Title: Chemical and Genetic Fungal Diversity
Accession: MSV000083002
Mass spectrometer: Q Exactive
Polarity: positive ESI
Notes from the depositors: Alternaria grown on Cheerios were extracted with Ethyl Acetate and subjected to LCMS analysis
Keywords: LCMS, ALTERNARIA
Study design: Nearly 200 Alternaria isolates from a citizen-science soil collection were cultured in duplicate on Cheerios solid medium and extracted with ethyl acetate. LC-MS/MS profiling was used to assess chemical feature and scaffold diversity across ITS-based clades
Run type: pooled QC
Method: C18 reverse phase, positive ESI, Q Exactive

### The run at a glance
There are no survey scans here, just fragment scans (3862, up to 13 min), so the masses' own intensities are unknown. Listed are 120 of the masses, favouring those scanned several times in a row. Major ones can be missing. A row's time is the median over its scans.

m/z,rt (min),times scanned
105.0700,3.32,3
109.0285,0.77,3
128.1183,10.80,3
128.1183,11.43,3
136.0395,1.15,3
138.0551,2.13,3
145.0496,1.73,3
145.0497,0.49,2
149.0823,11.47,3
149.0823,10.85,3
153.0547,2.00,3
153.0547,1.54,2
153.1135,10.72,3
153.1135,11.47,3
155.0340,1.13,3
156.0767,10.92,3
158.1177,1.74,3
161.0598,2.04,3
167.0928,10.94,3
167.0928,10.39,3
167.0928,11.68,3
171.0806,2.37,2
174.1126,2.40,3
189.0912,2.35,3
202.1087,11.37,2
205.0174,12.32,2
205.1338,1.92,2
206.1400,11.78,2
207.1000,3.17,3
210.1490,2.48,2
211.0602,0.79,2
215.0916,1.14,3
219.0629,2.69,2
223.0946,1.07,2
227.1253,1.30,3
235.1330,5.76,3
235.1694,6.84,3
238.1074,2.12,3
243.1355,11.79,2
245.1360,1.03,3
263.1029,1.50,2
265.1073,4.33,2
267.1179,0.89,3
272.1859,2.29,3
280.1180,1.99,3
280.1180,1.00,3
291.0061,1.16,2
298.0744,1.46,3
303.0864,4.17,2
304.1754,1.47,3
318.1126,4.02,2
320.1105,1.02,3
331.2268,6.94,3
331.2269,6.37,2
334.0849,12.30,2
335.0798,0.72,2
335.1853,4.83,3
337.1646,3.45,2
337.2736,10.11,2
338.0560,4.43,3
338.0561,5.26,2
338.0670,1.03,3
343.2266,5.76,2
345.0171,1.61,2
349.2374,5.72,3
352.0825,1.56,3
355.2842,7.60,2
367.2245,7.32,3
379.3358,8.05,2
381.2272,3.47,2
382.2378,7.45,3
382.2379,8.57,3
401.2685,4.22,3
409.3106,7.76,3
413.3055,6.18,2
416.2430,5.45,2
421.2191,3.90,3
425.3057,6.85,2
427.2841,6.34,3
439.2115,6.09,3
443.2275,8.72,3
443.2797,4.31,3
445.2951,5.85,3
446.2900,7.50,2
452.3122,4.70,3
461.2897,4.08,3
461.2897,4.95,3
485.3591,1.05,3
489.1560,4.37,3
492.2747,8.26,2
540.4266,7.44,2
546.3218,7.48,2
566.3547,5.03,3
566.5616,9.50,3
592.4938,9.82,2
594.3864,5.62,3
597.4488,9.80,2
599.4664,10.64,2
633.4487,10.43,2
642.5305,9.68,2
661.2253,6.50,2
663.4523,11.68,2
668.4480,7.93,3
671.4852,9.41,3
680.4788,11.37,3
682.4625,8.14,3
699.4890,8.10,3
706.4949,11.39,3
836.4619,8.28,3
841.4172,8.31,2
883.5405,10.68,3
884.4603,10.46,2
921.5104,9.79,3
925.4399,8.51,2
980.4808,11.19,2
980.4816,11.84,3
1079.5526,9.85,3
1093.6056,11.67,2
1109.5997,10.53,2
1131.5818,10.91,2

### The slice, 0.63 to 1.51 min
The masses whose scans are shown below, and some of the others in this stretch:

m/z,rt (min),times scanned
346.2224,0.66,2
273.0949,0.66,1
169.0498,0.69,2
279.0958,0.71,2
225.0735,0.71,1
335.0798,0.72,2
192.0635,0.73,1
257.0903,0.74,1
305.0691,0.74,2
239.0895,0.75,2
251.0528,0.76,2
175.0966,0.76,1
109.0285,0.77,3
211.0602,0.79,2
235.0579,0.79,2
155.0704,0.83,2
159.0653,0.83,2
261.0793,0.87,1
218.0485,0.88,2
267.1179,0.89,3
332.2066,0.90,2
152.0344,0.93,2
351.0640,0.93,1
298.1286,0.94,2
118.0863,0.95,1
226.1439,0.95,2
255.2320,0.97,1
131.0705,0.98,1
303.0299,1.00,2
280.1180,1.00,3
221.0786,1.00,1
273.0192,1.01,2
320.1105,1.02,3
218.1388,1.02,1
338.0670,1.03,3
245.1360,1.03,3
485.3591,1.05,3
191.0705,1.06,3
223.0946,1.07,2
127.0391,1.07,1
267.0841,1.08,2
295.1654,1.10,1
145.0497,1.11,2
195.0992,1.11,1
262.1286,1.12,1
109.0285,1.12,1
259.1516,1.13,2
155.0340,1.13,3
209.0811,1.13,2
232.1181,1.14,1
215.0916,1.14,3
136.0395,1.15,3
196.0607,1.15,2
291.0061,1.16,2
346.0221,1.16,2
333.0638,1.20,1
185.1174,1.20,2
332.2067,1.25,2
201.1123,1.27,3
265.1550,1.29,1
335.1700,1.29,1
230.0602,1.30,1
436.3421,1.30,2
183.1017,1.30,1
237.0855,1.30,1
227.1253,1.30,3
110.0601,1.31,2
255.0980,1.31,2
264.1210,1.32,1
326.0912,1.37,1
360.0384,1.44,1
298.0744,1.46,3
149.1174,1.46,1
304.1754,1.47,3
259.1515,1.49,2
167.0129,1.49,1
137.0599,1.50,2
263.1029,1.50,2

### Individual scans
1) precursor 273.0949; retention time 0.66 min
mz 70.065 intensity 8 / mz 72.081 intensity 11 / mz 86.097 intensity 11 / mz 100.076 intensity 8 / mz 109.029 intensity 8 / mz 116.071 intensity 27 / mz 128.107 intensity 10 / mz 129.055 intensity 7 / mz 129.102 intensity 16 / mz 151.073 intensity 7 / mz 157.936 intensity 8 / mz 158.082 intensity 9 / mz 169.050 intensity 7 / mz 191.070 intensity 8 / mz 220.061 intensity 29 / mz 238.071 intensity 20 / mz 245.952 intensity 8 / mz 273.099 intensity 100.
By mass alone: 129.055 C6H9O3+, 116.071 C5H10NO2+, 109.029 C6H5O2+, 100.076 C5H10NO+, 86.097 C5H12N+, 72.081 C4H10N+, 70.065 C4H8N+. No formula scored well. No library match.

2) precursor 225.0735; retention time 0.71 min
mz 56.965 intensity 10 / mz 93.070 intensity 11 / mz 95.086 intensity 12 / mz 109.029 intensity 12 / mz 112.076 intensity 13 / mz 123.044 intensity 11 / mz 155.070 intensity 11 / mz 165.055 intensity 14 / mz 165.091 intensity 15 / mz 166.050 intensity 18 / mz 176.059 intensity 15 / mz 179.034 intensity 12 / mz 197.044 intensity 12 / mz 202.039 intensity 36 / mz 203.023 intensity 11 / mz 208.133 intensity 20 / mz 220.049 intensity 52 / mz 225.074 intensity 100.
The ion is C9H14NaO5+. Another ion of the same compound would help confirm this.

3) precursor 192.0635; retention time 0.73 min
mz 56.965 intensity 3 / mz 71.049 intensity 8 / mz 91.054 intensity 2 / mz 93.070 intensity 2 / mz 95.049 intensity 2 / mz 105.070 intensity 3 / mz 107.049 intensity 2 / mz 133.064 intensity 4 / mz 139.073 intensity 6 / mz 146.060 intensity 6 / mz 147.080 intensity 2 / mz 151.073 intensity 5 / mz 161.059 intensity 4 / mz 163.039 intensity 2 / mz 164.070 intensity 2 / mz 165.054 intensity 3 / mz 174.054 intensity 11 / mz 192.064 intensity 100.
The ion is C8H11NNaO3+. Another ion of the same compound would help confirm this.

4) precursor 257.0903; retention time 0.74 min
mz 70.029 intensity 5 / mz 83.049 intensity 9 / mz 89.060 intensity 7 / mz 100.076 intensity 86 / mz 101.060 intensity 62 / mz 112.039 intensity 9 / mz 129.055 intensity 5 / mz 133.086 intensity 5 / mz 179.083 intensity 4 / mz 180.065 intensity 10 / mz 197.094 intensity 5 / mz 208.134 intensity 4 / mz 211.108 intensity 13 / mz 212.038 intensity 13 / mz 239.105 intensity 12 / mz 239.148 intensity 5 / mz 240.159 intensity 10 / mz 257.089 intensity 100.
By mass alone: 133.086 C6H13O3+, 129.055 C6H9O3+, 112.039 C5H6NO2+, 101.060 C5H9O2+, 100.076 C5H10NO+, 89.060 C4H9O2+, 83.049 C5H7O+, 70.029 C3H4NO+. No formula scored well. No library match.

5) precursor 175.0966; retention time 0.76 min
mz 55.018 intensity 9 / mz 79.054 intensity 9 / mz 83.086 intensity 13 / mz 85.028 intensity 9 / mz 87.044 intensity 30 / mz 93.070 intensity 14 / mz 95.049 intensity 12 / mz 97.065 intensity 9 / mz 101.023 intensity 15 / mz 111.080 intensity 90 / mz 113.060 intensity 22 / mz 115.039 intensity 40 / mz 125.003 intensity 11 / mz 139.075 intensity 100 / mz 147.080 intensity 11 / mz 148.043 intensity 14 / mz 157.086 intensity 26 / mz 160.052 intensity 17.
Likely formula C8H14O4 ([M+H]+, ion C8H15O4+).
Assigned peaks:
- m/z 55.018 C3H3O+ loss of C5H12O3
- m/z 79.054 C6H7+
- m/z 83.086 C6H11+ loss of C2H4O4
- m/z 85.028 C4H5O2+ loss of C4H10O2
- m/z 87.044 C4H7O2+ loss of C4H8O2
- m/z 93.070 C7H9+
- m/z 95.049 C6H7O+
- m/z 97.065 C6H9O+ loss of C2H6O3
- m/z 101.023 C4H5O3+ loss of C4H10O
- m/z 111.080 C7H11O+ loss of CH2O2 + H2O
- m/z 113.060 C6H9O2+ loss of C2H6O2
- m/z 115.039 C5H7O3+ loss of C3H8O
- m/z 139.075 C8H11O2+ loss of 2 H2O
- m/z 157.086 C8H13O3+ loss of H2O

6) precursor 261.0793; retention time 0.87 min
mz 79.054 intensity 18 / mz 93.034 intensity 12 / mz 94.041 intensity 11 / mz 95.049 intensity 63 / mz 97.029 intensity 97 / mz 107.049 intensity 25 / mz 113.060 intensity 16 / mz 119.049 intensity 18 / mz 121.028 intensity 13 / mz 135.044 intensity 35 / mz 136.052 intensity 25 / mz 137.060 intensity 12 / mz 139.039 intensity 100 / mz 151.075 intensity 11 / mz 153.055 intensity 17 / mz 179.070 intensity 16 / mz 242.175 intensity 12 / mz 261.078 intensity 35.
Level 4: C11H16O5S | [M+H]+.
Assigned peaks:
- m/z 79.054 C6H7+ loss of C5H10O5S
- m/z 93.034 C6H5O+ loss of C5H12O4S
- m/z 94.041 C6H6O+•
- m/z 95.049 C6H7O+ loss of C5H10O4S
- m/z 97.029 C5H5O2+ loss of C6H12O3S
- m/z 107.049 C7H7O+ loss of C4H10O4S
- m/z 113.060 C6H9O2+ loss of C5H8O3S
- m/z 119.049 C8H7O+
- m/z 121.028 C7H5O2+
- m/z 135.044 C8H7O2+
- m/z 136.052 C8H8O2+•
- m/z 137.060 C8H9O2+ loss of C3H8O3S
- m/z 139.039 C7H7O3+ loss of C4H10O2S
- m/z 151.075 C9H11O2+ loss of C2H6O3S
- m/z 153.055 C8H9O3+ loss of C3H8O2S
- m/z 179.070 C10H11O3+
- m/z 261.078 C11H17O5S+ precursor

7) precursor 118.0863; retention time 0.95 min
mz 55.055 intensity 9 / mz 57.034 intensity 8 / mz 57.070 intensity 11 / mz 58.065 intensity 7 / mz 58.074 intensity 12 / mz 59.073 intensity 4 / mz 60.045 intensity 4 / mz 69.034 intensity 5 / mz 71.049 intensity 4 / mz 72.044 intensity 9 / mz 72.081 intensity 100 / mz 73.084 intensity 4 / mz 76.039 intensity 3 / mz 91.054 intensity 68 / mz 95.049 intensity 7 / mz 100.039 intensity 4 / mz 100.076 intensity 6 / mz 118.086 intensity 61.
The ion is C5H12NO2+.
Assigned peaks:
- m/z 55.055 C4H7+ loss of CH5NO2
- m/z 57.034 C3H5O+ loss of C2H7NO
- m/z 57.070 C4H9+ loss of CH3NO2
- m/z 58.065 C3H8N+ loss of C2H4O2
- m/z 60.045 C2H6NO+ loss of C3H6O
- m/z 69.034 C4H5O+
- m/z 72.044 C3H6NO+ loss of C2H6O
- m/z 72.081 C4H10N+ loss of CH2O2
- m/z 100.076 C5H10NO+ loss of H2O
- m/z 118.086 C5H12NO2+ precursor

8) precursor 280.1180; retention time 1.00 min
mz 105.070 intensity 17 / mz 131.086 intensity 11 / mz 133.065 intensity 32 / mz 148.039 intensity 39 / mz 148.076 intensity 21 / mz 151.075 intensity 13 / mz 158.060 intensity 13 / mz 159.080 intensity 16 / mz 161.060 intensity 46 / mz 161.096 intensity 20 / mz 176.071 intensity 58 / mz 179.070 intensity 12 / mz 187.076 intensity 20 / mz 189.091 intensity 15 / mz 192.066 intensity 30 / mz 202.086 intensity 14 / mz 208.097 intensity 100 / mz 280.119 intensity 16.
The ion is C14H18NO5+.
Structure candidates, most likely first:
- C=C1C(O)C2(C(=O)N1OC)C(=CCC)C=CC(=O)C2O as [M+H]+ (32%)
- CCC=C1C=CC(=O)C(O)C12C(=O)N(OC)C1(C)OC21 as [M+H]+ (8%)
- CC=CC1C=CC(=O)C(O)C12C(=O)N(OC)C(C)(O)C2O as [M+H-H2O]+ (4%)
- something else (56%)
Assigned peaks:
- m/z 105.070 C8H9+ loss of C6H9NO5
- m/z 131.086 C10H11+ loss of C4H7NO5
- m/z 133.065 C9H9O+ loss of C5H9NO4
- m/z 148.039 C8H6NO2+ loss of C6H12O3
- m/z 148.076 C9H10NO+ loss of C5H8O4
- m/z 151.075 C9H11O2+ loss of C5H7NO3
- m/z 158.060 C10H8NO+ loss of C4H10O4
- m/z 159.080 C11H11O+ loss of C3H7NO4
- m/z 161.060 C10H9O2+ loss of C4H9NO3
- m/z 161.096 C11H13O+ loss of C3H5NO4
- m/z 176.071 C10H10NO2+ loss of C4H8O3
- m/z 179.070 C10H11O3+ loss of C4H7NO2
- m/z 187.076 C12H11O2+ loss of C2H7NO3
- m/z 189.091 C12H13O2+ loss of C2H5NO3
- m/z 192.066 C10H10NO3+ loss of C4H8O2
- m/z 202.086 C12H12NO2+ loss of C2H6O3
- m/z 208.097 C11H14NO3+ loss of C3H4O2
- m/z 280.119 C14H18NO5+ precursor

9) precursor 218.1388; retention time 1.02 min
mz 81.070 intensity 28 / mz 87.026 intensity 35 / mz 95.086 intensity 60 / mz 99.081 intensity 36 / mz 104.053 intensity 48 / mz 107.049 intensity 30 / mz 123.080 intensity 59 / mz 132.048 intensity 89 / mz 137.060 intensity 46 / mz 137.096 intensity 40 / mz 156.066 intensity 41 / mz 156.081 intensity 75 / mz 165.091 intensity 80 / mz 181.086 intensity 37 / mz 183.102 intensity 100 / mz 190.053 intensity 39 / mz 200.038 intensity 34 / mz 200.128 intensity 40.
The ion is C10H20NO4+.
Assigned peaks:
- m/z 81.070 C6H9+ loss of C4H11NO4
- m/z 95.086 C7H11+ loss of C3H9NO4
- m/z 99.081 C6H11O+ loss of C4H9NO3
- m/z 107.049 C7H7O+
- m/z 123.080 C8H11O+
- m/z 137.060 C8H9O2+
- m/z 137.096 C9H13O+
- m/z 156.066 C7H10NO3+
- m/z 165.091 C10H13O2+ loss of 2 H2O + NH3
- m/z 183.102 C10H15O3+ loss of H2O + NH3
- m/z 200.128 C10H18NO3+ loss of H2O

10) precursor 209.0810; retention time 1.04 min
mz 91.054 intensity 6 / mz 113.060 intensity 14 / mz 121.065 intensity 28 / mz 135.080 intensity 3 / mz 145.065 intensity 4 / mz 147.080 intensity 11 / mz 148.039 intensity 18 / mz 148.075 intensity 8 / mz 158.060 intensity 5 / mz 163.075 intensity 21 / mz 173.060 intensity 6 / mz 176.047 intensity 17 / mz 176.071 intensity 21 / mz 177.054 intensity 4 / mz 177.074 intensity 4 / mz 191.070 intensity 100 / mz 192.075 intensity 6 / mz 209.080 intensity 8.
Likely formula C11H12O4 ([M+H]+, ion C11H13O4+).
Assigned peaks:
- m/z 91.054 C7H7+ loss of C4H6O4
- m/z 113.060 C6H9O2+ loss of C5H4O2
- m/z 121.065 C8H9O+ loss of C3H4O3
- m/z 145.065 C10H9O+ loss of CH2O2 + H2O
- m/z 147.080 C10H11O+ loss of CH2O3
- m/z 163.075 C10H11O2+ loss of CH2O2
- m/z 173.060 C11H9O2+ loss of 2 H2O
- m/z 176.047 C10H8O3+•
- m/z 177.054 C10H9O3+ loss of CH4O
- m/z 191.070 C11H11O3+ loss of H2O
- m/z 209.080 C11H13O4+ precursor

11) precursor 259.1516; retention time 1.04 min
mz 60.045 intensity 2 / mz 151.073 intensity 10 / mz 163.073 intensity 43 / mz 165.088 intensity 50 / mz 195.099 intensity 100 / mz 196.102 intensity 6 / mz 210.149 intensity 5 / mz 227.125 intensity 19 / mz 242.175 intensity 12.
Likely formula C9H18N6O3 ([M+H]+, ion C9H19N6O3+).
Structure candidates for C9H18N6O3 [M+H]+, most likely first:
- COCNc1nc(NCOC)nc(NCOC)n1 (45%)
- COCNc1nc(N)nc(N(COC)COC)n1 (24%)
- something else (31%)
Assigned peaks:
- m/z 163.073 C6H7N6+
- m/z 165.088 C6H9N6+
- m/z 195.099 C7H11N6O+
- m/z 227.125 C8H15N6O2+ loss of CH4O

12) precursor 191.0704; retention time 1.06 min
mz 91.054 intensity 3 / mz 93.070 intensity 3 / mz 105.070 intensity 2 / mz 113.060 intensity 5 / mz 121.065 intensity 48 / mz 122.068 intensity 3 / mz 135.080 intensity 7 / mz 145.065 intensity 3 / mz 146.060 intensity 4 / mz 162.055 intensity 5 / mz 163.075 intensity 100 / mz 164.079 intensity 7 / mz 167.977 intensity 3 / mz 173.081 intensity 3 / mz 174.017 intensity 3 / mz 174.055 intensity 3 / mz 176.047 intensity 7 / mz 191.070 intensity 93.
The ion is C11H11O3+.
Assigned peaks:
- m/z 121.065 C8H9O+ loss of C3H2O2
- m/z 135.080 C9H11O+ loss of C2O2
- m/z 163.075 C10H11O2+ loss of CO
- m/z 191.070 C11H11O3+ precursor

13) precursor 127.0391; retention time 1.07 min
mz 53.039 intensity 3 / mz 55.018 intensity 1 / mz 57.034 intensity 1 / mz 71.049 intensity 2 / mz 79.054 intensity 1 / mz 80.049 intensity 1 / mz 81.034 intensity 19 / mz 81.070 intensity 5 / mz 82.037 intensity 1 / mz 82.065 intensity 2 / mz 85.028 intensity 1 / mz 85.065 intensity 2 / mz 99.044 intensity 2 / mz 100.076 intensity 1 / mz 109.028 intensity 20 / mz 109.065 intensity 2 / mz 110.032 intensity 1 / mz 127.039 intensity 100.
The ion is C6H7O3+.
Assigned peaks:
- m/z 53.039 C4H5+ loss of C2H2O3
- m/z 55.018 C3H3O+ loss of C3H4O2
- m/z 57.034 C3H5O+ loss of C3H2O2
- m/z 71.049 C4H7O+ loss of C2O2
- m/z 81.034 C5H5O+ loss of CH2O2
- m/z 85.028 C4H5O2+ loss of C2H2O
- m/z 99.044 C5H7O2+ loss of CO
- m/z 109.028 C6H5O2+ loss of H2O
- m/z 127.039 C6H7O3+ precursor

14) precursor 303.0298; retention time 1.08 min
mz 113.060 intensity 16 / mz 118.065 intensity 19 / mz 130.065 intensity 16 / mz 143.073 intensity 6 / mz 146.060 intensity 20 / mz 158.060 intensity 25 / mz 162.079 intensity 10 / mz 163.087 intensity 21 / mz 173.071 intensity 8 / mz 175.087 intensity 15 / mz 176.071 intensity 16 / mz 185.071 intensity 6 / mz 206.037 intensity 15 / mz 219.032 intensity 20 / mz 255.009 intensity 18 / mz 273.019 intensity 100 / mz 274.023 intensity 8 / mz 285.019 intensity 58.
Likely formula C12H12Cl2N2O3 ([M+H]+, ion C12H13Cl2N2O3+).
Assigned peaks:
- m/z 113.060 C6H9O2+ loss of C6H4Cl2N2O
- m/z 118.065 C8H8N+ loss of C4H5Cl2NO3
- m/z 130.065 C9H8N+ loss of C3H5Cl2NO3
- m/z 146.060 C9H8NO+ loss of C3H5Cl2NO2
- m/z 158.060 C10H8NO+ loss of C2H5Cl2NO2
- m/z 162.079 C9H10N2O+•
- m/z 163.087 C9H11N2O+ loss of C3H2Cl2O2
- m/z 173.071 C10H9N2O+ loss of C2H4Cl2O2
- m/z 175.087 C10H11N2O+ loss of C2H2Cl2O2
- m/z 176.071 C10H10NO2+ loss of C2H3Cl2NO
- m/z 185.071 C11H9N2O+
- m/z 206.037 C11H9ClNO+ loss of CH4ClNO2
- m/z 219.032 C11H8ClN2O+
- m/z 255.009 C11H9Cl2N2O+ loss of CH4O2
- m/z 273.019 C11H11Cl2N2O2+ loss of CH2O
- m/z 285.019 C12H11Cl2N2O2+ loss of H2O

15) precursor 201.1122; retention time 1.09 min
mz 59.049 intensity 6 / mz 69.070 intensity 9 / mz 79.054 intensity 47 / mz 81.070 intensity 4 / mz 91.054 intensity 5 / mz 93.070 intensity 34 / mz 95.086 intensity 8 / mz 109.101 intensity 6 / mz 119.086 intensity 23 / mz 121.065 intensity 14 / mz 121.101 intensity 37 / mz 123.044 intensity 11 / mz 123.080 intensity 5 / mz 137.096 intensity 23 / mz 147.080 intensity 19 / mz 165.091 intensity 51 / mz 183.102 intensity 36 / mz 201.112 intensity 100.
Likely formula C10H16O4 ([M+H]+, ion C10H17O4+).
Assigned peaks:
- m/z 59.049 C3H7O+ loss of C7H10O3
- m/z 69.070 C5H9+ loss of C5H8O4
- m/z 79.054 C6H7+ loss of C4H10O4
- m/z 81.070 C6H9+ loss of C4H8O4
- m/z 91.054 C7H7+
- m/z 93.070 C7H9+ loss of C3H8O4
- m/z 95.086 C7H11+ loss of C3H6O4
- m/z 109.101 C8H13+ loss of C2H4O4
- m/z 119.086 C9H11+
- m/z 121.065 C8H9O+
- m/z 121.101 C9H13+ loss of CH4O4
- m/z 123.044 C7H7O2+
- m/z 123.080 C8H11O+ loss of C2H6O3
- m/z 137.096 C9H13O+ loss of CH2O2 + H2O
- m/z 147.080 C10H11O+ loss of 3 H2O
- m/z 165.091 C10H13O2+ loss of 2 H2O
- m/z 183.102 C10H15O3+ loss of H2O
- m/z 201.112 C10H17O4+ precursor

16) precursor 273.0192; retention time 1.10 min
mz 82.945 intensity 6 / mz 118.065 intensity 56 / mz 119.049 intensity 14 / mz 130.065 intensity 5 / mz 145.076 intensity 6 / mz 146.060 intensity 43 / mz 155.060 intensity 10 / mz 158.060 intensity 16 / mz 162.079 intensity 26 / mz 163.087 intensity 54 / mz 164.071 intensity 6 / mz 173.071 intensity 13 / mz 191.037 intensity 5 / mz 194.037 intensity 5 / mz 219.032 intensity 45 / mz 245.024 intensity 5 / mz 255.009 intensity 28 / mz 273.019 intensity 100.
The ion is C11H11Cl2N2O2+.
Assigned peaks:
- m/z 82.945 CHCl2+ loss of C10H10N2O2
- m/z 118.065 C8H8N+ loss of C3H3Cl2NO2
- m/z 119.049 C8H7O+ loss of C3H4Cl2N2O
- m/z 130.065 C9H8N+ loss of C2H3Cl2NO2
- m/z 145.076 C9H9N2+ loss of C2H2Cl2O2
- m/z 146.060 C9H8NO+ loss of C2H3Cl2NO
- m/z 155.060 C10H7N2+
- m/z 158.060 C10H8NO+ loss of CH3Cl2NO
- m/z 162.079 C9H10N2O+•
- m/z 163.087 C9H11N2O+ loss of C2Cl2O
- m/z 164.071 C9H10NO2+ loss of C2HCl2N
- m/z 173.071 C10H9N2O+ loss of CH2Cl2O
- m/z 191.037 C10H8ClN2+ loss of CH3ClO2
- m/z 194.037 C10H9ClNO+ loss of CH2ClNO
- m/z 219.032 C11H8ClN2O+
- m/z 245.024 C10H11Cl2N2O+ loss of CO
- m/z 255.009 C11H9Cl2N2O+ loss of H2O
- m/z 273.019 C11H11Cl2N2O2+ precursor

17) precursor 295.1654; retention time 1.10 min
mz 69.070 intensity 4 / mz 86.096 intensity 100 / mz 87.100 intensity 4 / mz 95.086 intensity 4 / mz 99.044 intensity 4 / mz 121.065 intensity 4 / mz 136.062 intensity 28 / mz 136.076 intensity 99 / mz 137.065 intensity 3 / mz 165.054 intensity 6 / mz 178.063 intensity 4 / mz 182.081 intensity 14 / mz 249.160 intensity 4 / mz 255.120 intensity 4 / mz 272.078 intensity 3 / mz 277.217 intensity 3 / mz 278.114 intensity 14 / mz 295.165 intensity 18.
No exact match. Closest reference: H-Leu-Phe-OH, CC(C)CC(N)C(=O)NC(Cc1ccccc1)C(=O)O ([M+H]+ 279.1703), shifted by +15.9949 (+O). 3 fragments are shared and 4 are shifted. So [M+H]+ of C15H22N2O4. The formula is firmer than the structure.
Assigned peaks:
- m/z 69.070 C5H9+
- m/z 86.096 C5H12N+
- m/z 121.065 C8H9O+ loss of C7H14N2O3
- m/z 136.076 C8H10NO+ loss of C7H13NO3
- m/z 182.081 C9H12NO3+ loss of C6H11NO
- m/z 295.165 C15H23N2O4+ precursor

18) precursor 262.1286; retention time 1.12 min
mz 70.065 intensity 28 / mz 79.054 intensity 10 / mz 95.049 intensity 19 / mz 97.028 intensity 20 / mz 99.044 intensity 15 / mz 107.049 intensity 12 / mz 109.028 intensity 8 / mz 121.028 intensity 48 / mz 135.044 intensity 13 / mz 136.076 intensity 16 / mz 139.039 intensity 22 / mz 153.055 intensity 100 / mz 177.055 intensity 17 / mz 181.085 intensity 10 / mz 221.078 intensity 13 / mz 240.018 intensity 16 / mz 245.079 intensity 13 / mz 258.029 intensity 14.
The ion is C11H20NO6+.
Assigned peaks:
- m/z 79.054 C6H7+ loss of C5H13NO6
- m/z 95.049 C6H7O+ loss of C5H13NO5
- m/z 97.028 C5H5O2+ loss of C6H15NO4
- m/z 99.044 C5H7O2+ loss of C6H13NO4
- m/z 107.049 C7H7O+
- m/z 109.028 C6H5O2+
- m/z 121.028 C7H5O2+
- m/z 135.044 C8H7O2+
- m/z 139.039 C7H7O3+
- m/z 153.055 C8H9O3+
- m/z 177.055 C10H9O3+
- m/z 181.085 C10H13O3+

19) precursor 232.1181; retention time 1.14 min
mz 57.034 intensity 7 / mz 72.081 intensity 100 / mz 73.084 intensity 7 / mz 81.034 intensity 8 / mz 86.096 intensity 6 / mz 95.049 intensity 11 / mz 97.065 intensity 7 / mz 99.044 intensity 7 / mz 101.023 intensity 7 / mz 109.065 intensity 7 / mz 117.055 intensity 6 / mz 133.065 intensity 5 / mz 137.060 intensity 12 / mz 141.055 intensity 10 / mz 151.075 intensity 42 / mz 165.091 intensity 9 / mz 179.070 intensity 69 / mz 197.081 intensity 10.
The ion is C10H18NO5+.
Assigned peaks:
- m/z 57.034 C3H5O+ loss of C7H13NO4
- m/z 81.034 C5H5O+ loss of C5H13NO4
- m/z 95.049 C6H7O+ loss of C4H11NO4
- m/z 97.065 C6H9O+ loss of C4H9NO4
- m/z 99.044 C5H7O2+ loss of C5H11NO3
- m/z 101.023 C4H5O3+ loss of C6H13NO2
- m/z 109.065 C7H9O+ loss of C3H9NO4
- m/z 117.055 C5H9O3+ loss of C5H9NO2
- m/z 133.065 C9H9O+
- m/z 137.060 C8H9O2+
- m/z 141.055 C7H9O3+ loss of C3H9NO2
- m/z 151.075 C9H11O2+
- m/z 179.070 C10H11O3+ loss of 2 H2O + NH3
- m/z 197.081 C10H13O4+ loss of H2O + NH3

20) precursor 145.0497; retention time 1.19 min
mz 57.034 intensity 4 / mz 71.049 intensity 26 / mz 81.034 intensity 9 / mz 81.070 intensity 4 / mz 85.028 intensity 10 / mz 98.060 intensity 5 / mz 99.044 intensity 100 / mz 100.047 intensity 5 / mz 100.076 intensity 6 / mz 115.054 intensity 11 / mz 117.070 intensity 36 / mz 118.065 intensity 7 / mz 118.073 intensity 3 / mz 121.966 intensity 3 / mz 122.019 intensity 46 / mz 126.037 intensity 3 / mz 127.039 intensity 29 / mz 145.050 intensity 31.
The ion is C6H9O4+.
Assigned peaks:
- m/z 57.034 C3H5O+ loss of C3H4O3
- m/z 71.049 C4H7O+ loss of C2H2O3
- m/z 81.034 C5H5O+ loss of CH2O2 + H2O
- m/z 85.028 C4H5O2+ loss of C2H4O2
- m/z 99.044 C5H7O2+ loss of CH2O2
- m/z 127.039 C6H7O3+ loss of H2O
- m/z 145.050 C6H9O4+ precursor

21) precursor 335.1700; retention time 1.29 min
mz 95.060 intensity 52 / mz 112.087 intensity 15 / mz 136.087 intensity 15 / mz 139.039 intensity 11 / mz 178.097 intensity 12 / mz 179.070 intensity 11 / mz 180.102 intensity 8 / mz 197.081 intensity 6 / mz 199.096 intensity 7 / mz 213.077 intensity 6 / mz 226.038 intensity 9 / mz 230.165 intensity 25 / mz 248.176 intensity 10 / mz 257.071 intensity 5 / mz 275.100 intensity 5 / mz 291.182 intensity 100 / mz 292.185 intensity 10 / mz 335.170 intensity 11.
By mass alone: 136.087 C7H10N3+, 112.087 C5H10N3+, 95.060 C5H7N2+. No formula scored well. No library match.

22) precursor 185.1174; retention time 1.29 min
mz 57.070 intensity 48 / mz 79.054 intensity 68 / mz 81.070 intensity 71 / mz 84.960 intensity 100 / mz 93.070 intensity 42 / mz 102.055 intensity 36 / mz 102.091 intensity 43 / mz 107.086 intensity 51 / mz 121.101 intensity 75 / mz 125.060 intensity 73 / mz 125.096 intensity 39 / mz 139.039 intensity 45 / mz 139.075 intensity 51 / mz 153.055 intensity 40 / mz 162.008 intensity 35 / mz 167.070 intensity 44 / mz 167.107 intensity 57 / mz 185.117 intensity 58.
Likely formula C10H16O3 ([M+H]+, ion C10H17O3+).
Assigned peaks:
- m/z 57.070 C4H9+ loss of C6H8O3
- m/z 79.054 C6H7+ loss of C4H10O3
- m/z 81.070 C6H9+ loss of C4H8O3
- m/z 93.070 C7H9+ loss of C3H8O3
- m/z 107.086 C8H11+ loss of C2H6O3
- m/z 121.101 C9H13+ loss of CH2O2 + H2O
- m/z 125.060 C7H9O2+ loss of C3H8O
- m/z 125.096 C8H13O+ loss of C2H4O2
- m/z 139.075 C8H11O2+ loss of C2H6O
- m/z 167.107 C10H15O2+ loss of H2O
- m/z 185.117 C10H17O3+ precursor

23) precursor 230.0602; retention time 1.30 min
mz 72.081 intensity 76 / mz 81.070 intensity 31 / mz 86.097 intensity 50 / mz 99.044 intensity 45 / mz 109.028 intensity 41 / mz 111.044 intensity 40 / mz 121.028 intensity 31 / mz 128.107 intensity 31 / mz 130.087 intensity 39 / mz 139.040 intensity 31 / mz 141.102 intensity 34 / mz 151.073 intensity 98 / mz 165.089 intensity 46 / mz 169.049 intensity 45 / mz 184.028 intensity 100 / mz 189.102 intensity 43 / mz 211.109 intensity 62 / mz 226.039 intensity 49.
By mass alone: 139.040 C7H7O3+, 130.087 C6H12NO2+, 111.044 C6H7O2+, 109.028 C6H5O2+, 99.044 C5H7O2+, 81.070 C6H9+, 72.081 C4H10N+. No formula scored well. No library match.

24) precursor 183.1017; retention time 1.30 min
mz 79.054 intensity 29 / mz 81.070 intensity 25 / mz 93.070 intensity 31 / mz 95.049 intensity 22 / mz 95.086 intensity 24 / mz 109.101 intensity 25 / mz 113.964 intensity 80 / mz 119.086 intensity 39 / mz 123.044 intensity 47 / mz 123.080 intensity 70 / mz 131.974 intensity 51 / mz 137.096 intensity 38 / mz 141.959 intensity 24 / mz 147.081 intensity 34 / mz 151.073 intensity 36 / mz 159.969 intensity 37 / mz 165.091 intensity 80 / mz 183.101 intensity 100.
Likely formula C10H14O3 ([M+H]+, ion C10H15O3+).
Assigned peaks:
- m/z 79.054 C6H7+ loss of C4H8O3
- m/z 81.070 C6H9+ loss of C4H6O3
- m/z 93.070 C7H9+ loss of C3H6O3
- m/z 95.049 C6H7O+ loss of C4H8O2
- m/z 95.086 C7H11+ loss of C3H4O3
- m/z 109.101 C8H13+ loss of C2H2O3
- m/z 119.086 C9H11+ loss of CH2O2 + H2O
- m/z 123.044 C7H7O2+ loss of C3H8O
- m/z 123.080 C8H11O+ loss of C2H4O2
- m/z 137.096 C9H13O+ loss of CH2O2
- m/z 147.081 C10H11O+ loss of 2 H2O
- m/z 165.091 C10H13O2+ loss of H2O
- m/z 183.101 C10H15O3+ precursor

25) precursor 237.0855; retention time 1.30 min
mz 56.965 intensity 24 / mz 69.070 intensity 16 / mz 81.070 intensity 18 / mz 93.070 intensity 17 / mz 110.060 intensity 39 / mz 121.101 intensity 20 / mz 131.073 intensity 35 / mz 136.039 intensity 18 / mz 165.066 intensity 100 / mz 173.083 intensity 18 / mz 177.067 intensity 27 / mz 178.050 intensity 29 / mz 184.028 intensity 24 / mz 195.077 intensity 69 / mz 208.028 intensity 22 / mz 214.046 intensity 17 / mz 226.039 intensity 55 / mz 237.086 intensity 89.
By mass alone: 110.060 C6H8NO+, 93.070 C7H9+, 81.070 C6H9+, 69.070 C5H9+. No formula scored well. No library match.

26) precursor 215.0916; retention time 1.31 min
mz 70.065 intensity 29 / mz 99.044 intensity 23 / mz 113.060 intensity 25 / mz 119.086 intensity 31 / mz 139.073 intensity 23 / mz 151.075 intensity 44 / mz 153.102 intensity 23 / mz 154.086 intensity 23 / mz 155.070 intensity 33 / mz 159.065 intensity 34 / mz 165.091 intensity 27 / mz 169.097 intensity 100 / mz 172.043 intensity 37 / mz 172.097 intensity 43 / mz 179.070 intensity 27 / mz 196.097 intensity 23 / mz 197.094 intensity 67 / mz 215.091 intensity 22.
Mass differences fit 2 H2O to 179.070, C2H4O2 to 155.070, CH2O2 + H2O to 151.075. By mass alone: 169.097 C8H13N2O2+, 159.065 C7H11O4+, 155.070 C8H11O3+, 154.086 C8H12NO2+, 113.060 C6H9O2+, 99.044 C5H7O2+, 70.065 C4H8N+. No formula scored well. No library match.

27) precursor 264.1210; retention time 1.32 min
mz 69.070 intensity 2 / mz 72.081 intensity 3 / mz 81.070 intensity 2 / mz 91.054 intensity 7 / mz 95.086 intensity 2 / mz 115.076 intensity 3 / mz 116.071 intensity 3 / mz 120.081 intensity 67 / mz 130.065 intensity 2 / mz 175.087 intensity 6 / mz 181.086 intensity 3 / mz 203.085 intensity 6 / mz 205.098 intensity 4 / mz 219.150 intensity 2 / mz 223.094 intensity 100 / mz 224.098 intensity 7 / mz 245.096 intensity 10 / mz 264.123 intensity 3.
Tentative composition C12H19NNaO4+. This scan alone may not settle the call.
Assigned peaks:
- m/z 91.054 C7H7+ loss of C5H12NNaO4
- m/z 120.081 C8H10N+ loss of C4H9NaO4
- m/z 223.094 C10H16NaO4+ loss of C2H3N
- m/z 264.123 C12H19NNaO4+ precursor

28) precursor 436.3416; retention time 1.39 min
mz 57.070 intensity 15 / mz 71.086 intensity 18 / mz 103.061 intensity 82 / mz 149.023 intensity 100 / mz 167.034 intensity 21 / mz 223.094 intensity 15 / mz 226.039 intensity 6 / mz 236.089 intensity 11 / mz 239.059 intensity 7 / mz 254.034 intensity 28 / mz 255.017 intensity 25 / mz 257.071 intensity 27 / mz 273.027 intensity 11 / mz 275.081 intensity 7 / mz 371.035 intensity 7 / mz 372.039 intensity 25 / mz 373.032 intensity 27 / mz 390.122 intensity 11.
Tentative composition C26H46NO4+.

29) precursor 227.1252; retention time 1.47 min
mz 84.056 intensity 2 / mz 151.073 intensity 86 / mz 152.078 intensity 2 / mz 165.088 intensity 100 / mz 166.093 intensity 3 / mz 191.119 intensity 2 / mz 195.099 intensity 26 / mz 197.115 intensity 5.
Mass differences fit CH4O to 195.099. Formula candidates: C10H20NaO4+ 0.08. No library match.

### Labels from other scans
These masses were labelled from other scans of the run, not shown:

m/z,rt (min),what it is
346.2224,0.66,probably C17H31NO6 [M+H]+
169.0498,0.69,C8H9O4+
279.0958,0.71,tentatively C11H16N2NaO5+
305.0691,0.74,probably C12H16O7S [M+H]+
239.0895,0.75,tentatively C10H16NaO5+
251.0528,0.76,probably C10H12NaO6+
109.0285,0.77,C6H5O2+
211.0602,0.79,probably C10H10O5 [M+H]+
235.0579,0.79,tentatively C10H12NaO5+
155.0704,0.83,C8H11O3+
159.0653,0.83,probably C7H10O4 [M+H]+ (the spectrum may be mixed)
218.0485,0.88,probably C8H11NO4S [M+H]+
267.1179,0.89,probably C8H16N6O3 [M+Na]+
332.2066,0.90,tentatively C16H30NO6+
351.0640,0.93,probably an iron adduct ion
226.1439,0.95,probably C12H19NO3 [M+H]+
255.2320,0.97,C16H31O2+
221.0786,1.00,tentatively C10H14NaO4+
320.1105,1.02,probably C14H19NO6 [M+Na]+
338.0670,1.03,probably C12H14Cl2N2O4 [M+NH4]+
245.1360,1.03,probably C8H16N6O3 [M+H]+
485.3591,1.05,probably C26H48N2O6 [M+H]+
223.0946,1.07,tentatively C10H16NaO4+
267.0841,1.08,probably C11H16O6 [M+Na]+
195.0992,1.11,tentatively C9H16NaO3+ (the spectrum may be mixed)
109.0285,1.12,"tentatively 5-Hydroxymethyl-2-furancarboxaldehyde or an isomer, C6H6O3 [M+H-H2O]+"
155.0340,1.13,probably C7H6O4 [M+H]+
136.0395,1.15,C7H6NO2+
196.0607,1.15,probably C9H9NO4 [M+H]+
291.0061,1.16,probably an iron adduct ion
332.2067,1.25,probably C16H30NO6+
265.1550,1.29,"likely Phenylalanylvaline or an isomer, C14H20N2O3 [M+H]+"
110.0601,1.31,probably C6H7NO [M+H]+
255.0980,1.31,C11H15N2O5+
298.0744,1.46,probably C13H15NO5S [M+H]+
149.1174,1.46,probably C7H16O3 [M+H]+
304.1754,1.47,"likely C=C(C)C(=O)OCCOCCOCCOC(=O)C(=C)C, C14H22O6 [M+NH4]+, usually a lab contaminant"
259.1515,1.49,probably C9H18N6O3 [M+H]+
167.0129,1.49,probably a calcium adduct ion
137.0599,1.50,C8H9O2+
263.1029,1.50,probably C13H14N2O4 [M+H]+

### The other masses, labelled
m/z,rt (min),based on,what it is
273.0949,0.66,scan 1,unknown
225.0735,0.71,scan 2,probably C9H14NaO5+
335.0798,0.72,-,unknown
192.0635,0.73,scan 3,probably C8H11NNaO3+
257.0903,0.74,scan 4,unknown
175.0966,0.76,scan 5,probably C8H14O4 [M+H]+
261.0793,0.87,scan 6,probably C11H16O5S [M+H]+
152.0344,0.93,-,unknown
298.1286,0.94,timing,probably [M+H]+ of the molecule that gives 320.1105 (C14H19NO6)
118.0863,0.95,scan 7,C5H12NO2+
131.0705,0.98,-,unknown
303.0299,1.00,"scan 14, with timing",probably [M+H-H2O]+ of the molecule that gives 338.0670 (C12H14Cl2N2O4)
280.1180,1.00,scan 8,C14H18NO5+
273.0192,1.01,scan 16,C11H11Cl2N2O2+
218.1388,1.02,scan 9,C10H20NO4+
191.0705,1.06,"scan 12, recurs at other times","C11H11O3+ (perhaps background, or a peak's tail)"
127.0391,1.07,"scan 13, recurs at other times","C6H7O3+ (perhaps background, or a peak's tail)"
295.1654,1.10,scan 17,probably C15H22N2O4 [M+H]+
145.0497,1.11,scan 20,C6H9O4+
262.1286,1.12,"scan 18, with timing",probably [M+NH4]+ of the molecule that gives 267.0841 (C11H16O6)
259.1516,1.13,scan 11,probably C9H18N6O3 [M+H]+
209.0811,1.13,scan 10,probably C11H12O4 [M+H]+
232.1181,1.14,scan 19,C10H18NO5+
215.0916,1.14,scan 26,unknown
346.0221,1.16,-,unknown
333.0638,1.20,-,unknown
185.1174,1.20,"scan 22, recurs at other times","probably C10H16O3 [M+H]+ (perhaps background, or a peak's tail)"
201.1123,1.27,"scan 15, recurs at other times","probably C10H16O4 [M+H]+ (perhaps background, or a peak's tail)"
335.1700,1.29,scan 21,unknown
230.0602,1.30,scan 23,unknown
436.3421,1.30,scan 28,tentatively C26H46NO4+
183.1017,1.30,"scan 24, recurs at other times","probably C10H14O3 [M+H]+ (perhaps background, or a peak's tail)"
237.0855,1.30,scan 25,unknown
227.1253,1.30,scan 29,unknown
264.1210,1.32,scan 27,tentatively C12H19NNaO4+
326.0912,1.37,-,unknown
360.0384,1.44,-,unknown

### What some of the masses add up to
- At 1.02 min, 2 masses probably come from one molecule, C14H19NO6: 320.1105 [M+Na]+ and 298.1286 [M+H]+.
- At 1.03 min, 2 masses probably come from one molecule, C12H14Cl2N2O4: 338.0670 [M+NH4]+ and 303.0299 [M+H-H2O]+.
- At 1.08 min, 2 masses probably come from one molecule, C11H16O6: 267.0841 [M+Na]+ and 262.1286 [M+NH4]+.